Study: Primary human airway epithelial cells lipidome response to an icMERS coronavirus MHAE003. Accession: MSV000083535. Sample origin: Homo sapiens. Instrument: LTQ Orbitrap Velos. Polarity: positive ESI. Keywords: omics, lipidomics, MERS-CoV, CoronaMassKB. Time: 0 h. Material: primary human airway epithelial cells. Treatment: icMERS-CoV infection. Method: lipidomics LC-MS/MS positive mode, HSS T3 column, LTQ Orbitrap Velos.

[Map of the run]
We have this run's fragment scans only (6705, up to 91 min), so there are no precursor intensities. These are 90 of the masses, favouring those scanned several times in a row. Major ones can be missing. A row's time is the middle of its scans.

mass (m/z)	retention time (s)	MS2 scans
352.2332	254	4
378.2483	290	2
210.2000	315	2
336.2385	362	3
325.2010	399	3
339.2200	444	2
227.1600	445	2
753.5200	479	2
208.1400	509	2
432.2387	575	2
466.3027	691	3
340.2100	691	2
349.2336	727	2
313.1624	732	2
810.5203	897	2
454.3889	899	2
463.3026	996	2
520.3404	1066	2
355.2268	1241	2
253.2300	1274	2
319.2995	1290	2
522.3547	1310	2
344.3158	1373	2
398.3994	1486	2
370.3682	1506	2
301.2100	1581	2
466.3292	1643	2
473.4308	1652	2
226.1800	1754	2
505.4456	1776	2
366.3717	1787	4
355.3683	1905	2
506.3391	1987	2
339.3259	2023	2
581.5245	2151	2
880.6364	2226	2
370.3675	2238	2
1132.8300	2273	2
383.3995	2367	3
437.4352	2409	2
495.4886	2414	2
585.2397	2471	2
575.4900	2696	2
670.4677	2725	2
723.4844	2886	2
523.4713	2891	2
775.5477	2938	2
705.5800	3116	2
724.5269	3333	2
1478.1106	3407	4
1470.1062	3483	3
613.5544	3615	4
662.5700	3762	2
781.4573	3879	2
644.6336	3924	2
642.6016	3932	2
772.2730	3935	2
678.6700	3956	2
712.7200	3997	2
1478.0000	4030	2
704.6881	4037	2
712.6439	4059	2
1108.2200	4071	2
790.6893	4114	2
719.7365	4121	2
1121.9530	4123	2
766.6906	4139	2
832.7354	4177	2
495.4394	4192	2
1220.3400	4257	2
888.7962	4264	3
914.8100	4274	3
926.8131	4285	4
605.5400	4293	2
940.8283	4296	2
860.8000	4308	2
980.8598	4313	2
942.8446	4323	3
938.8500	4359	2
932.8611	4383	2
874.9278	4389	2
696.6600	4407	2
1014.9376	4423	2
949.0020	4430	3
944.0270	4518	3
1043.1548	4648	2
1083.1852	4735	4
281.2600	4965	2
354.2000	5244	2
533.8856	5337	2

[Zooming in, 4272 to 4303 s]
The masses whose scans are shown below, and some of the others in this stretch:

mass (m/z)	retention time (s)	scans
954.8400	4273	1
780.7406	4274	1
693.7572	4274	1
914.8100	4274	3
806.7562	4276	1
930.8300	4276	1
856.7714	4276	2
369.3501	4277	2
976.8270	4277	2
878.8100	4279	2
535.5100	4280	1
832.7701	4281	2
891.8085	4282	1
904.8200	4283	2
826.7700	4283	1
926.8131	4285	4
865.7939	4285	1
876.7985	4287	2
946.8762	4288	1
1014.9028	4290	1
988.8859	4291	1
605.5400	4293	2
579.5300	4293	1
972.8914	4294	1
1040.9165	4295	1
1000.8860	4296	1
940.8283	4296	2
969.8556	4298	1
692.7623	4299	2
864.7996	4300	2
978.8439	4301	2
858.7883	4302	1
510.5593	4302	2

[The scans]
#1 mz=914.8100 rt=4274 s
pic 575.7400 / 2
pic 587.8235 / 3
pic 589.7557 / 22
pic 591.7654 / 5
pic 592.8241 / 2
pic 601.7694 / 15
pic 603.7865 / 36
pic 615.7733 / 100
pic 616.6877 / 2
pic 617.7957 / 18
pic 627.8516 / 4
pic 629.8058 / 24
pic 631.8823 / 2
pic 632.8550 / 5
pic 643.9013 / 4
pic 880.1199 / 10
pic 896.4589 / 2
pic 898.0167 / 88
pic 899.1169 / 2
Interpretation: Best ion formula, uncertain: C58H108NO6+. This scan alone may not settle the call.

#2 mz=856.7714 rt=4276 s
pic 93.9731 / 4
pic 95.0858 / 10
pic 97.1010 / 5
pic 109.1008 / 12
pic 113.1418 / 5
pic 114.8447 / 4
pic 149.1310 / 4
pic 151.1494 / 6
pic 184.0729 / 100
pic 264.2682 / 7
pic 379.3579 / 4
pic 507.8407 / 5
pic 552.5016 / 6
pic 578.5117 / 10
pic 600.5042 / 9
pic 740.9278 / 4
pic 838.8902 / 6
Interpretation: Small ions: 151.1494 C11H19+, 109.1008 C8H13+, 97.1010 C7H13+, 95.0858 C7H11+.

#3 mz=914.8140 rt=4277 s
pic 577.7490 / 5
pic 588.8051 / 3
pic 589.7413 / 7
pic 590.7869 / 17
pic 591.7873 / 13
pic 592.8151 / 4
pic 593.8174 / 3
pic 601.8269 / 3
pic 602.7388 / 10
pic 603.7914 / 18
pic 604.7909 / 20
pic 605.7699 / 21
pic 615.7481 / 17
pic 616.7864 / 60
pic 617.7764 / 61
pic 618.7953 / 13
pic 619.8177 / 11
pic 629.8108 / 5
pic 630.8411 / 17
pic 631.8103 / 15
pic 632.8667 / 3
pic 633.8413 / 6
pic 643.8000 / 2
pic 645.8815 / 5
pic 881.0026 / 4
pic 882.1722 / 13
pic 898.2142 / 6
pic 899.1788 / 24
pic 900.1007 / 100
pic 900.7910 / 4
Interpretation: Best ion formula, uncertain: C58H108NO6+.

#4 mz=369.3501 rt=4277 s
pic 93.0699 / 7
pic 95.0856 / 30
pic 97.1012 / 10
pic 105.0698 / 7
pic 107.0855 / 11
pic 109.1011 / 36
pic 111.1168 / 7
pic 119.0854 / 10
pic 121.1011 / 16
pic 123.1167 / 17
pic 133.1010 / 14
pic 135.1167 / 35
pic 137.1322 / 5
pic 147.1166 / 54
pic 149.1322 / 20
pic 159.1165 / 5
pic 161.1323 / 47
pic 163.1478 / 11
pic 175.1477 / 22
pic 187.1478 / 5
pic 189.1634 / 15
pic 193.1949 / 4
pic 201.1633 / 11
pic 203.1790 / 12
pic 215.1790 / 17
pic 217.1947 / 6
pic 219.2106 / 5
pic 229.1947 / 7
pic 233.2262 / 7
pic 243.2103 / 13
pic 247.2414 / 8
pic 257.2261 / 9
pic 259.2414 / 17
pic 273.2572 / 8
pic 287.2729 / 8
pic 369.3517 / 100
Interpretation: The ion is C27H45+. Class: Steroids and steroid derivatives.

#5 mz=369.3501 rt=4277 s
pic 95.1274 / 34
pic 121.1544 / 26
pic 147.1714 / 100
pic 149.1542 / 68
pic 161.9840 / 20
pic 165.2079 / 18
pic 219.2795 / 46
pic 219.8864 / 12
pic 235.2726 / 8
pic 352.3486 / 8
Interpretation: The ion is C27H45+. This scan alone may not settle the call. Some main peaks are unassigned, so the spectrum may be mixed.

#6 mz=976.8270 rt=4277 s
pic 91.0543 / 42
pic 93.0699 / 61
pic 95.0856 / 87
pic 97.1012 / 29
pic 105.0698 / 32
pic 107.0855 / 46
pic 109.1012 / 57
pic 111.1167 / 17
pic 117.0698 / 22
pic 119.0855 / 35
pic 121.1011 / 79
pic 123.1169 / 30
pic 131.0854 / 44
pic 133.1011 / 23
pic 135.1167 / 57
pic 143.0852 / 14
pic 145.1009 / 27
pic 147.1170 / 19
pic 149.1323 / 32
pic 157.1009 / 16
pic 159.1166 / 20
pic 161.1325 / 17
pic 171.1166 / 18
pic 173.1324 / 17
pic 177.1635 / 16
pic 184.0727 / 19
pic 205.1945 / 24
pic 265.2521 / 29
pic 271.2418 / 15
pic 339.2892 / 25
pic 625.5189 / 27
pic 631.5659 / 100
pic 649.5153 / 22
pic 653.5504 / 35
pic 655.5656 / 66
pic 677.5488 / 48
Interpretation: [M+NH4]+ of TG 60:8, C63H106O6 (rule-based lipid annotation).

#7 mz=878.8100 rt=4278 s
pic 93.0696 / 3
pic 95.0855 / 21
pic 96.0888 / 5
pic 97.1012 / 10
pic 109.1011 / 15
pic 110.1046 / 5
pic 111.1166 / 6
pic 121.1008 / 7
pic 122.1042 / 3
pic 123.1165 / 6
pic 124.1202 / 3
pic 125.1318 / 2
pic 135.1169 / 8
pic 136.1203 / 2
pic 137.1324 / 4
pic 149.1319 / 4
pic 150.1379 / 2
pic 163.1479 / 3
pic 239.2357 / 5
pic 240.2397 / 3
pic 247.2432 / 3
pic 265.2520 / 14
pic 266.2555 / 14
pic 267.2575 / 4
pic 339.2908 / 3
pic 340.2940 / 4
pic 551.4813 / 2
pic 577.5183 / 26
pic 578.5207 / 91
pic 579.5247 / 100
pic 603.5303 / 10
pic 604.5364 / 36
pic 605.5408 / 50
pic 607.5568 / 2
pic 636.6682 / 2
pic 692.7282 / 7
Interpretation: Small ions: 135.1169 C10H15+, 121.1008 C9H13+, 109.1011 C8H13+, 97.1012 C7H13+, 95.0855 C7H11+.

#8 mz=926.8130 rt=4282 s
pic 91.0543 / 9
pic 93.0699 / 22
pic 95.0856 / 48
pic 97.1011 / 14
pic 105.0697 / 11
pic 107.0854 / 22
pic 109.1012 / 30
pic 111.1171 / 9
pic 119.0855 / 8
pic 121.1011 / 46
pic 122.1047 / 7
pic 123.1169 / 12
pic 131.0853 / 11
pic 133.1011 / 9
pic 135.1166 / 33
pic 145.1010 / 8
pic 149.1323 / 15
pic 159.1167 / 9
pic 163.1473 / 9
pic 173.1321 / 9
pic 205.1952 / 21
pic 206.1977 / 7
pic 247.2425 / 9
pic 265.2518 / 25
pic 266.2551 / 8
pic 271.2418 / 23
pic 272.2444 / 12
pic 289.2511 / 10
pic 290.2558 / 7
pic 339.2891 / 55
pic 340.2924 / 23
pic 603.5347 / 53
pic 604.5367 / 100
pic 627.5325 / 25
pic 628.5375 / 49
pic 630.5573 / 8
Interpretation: Lipid: TG 56:5 (C59H104O6, [M+NH4]+).

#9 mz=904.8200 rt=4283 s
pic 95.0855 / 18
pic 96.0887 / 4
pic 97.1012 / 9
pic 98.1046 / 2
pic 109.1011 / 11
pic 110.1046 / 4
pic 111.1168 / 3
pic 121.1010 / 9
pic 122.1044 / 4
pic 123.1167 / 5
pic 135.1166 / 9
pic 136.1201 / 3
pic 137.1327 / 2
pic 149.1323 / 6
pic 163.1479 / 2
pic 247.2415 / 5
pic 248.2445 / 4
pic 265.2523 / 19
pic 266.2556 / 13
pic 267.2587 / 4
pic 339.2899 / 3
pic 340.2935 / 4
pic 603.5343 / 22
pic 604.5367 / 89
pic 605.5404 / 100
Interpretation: Best ion formula, uncertain: C57H108NO6+. What was isolated is the M+2 isotope of that ion.

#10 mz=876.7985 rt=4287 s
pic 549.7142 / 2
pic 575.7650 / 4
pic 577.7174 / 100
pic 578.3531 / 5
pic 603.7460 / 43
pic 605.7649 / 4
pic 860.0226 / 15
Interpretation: The ion is C55H106NO6+. This scan alone may not settle the call.

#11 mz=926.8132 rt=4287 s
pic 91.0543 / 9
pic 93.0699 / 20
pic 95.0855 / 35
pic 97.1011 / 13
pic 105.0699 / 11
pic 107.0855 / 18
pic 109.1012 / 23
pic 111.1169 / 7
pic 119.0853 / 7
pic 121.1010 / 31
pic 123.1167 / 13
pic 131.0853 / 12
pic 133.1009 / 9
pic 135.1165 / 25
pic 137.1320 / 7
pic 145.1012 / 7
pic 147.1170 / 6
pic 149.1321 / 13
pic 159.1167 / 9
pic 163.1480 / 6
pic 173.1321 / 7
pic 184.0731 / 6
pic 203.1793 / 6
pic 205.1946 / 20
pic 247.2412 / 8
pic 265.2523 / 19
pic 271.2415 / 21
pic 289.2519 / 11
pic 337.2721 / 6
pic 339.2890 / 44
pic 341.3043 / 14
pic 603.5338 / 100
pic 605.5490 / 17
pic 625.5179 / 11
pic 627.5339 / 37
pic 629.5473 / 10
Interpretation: Level 3: TG 56:5 | C59H104O6 | [M+NH4]+.

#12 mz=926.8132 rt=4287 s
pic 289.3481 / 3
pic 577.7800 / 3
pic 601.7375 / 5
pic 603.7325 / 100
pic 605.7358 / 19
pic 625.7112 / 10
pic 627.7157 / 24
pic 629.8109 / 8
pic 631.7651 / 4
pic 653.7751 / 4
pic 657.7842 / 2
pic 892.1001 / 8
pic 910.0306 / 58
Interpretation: Best ion formula, uncertain: C59H108NO6+.

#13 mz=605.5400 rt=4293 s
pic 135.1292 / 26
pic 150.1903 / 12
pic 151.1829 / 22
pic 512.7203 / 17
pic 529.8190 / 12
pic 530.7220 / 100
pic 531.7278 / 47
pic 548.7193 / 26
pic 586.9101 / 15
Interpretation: The ion is C39H71O4+. What was isolated is the M+2 isotope of that ion.

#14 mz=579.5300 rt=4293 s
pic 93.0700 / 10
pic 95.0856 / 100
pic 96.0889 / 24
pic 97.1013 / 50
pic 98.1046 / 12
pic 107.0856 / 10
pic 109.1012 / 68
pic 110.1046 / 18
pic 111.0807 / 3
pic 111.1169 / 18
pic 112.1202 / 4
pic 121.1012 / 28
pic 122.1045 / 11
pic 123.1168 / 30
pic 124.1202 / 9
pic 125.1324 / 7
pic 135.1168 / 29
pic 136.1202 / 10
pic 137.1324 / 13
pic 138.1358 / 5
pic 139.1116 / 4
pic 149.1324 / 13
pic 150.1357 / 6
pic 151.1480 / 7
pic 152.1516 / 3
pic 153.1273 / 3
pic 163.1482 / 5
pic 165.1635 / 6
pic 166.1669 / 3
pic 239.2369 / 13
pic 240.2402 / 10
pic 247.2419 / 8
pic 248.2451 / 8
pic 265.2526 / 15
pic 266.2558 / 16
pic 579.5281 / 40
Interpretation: Small ions: 135.1168 C10H15+, 123.1168 C9H15+, 109.1012 C8H13+, 97.1013 C7H13+, 95.0856 C7H11+. Candidate ion formulas, none certain: C37H71O4+, score 0.10.

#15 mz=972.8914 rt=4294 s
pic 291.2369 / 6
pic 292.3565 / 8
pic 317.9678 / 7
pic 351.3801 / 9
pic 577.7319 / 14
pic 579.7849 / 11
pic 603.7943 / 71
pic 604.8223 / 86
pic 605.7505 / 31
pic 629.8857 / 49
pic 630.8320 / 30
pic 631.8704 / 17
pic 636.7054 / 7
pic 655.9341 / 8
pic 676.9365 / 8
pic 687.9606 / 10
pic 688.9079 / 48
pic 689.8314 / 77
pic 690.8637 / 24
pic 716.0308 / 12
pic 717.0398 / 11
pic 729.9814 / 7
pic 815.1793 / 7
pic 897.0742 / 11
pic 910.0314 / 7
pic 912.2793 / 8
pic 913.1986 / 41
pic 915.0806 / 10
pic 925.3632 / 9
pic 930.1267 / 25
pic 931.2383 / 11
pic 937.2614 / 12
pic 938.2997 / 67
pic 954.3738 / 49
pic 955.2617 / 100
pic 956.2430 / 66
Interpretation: Best ion formula, uncertain: C62H118NO6+.

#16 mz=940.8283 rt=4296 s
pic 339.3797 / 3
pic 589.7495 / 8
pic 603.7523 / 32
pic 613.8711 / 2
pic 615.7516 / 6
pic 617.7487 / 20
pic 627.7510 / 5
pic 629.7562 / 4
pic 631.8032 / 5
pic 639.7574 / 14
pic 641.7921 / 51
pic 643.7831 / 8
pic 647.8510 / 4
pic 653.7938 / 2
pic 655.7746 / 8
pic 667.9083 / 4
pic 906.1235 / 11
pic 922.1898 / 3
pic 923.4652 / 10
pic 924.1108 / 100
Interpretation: Best ion formula, uncertain: C60H110NO6+. Some main peaks are unassigned, so the spectrum may be mixed.

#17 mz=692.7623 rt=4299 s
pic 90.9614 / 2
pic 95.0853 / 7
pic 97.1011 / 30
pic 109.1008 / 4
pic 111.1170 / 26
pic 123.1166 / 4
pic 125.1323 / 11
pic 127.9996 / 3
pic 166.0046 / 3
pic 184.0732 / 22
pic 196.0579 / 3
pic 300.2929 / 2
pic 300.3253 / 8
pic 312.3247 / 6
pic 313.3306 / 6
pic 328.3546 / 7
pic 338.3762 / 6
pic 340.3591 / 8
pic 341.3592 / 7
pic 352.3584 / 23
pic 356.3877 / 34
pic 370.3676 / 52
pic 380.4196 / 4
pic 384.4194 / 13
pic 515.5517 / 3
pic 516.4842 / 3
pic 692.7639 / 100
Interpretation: Reads as inorganic or metal-containing ion. This scan alone may not settle the call.

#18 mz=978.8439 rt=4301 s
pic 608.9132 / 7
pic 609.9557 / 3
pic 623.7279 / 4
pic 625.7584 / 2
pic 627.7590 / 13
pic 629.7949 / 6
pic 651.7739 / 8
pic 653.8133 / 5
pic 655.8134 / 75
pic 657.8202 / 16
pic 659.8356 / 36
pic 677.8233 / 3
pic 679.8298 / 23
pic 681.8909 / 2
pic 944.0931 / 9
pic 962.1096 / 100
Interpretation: Best ion formula, uncertain: C63H112NO6+.

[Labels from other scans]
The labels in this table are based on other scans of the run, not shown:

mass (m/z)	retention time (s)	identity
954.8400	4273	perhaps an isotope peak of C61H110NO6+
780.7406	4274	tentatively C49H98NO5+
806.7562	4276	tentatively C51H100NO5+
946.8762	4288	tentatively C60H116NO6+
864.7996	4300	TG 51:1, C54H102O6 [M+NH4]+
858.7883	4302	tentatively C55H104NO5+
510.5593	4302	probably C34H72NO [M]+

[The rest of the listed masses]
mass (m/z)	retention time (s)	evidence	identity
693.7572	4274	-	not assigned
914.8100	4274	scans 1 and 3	tentatively C58H108NO6+
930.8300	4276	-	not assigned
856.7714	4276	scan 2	not assigned
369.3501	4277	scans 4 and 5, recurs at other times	C27H45+ (perhaps background, or a peak's tail)
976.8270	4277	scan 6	TG 60:8, C63H106O6 [M+NH4]+
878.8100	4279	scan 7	not assigned
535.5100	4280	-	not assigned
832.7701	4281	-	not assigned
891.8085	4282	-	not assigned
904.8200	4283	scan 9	perhaps an isotope peak of C57H108NO6+
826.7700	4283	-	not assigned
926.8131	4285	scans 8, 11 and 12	TG 56:5, C59H104O6 [M+NH4]+
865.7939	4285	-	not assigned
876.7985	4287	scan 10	probably C55H106NO6+
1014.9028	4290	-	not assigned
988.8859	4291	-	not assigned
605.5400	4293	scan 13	perhaps an isotope peak of C39H71O4+
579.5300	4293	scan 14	not assigned
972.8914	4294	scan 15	tentatively C62H118NO6+
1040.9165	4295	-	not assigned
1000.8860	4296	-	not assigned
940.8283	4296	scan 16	tentatively C60H110NO6+ (the spectrum may be mixed)
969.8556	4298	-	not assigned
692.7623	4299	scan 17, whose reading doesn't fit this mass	not assigned
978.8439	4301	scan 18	tentatively C63H112NO6+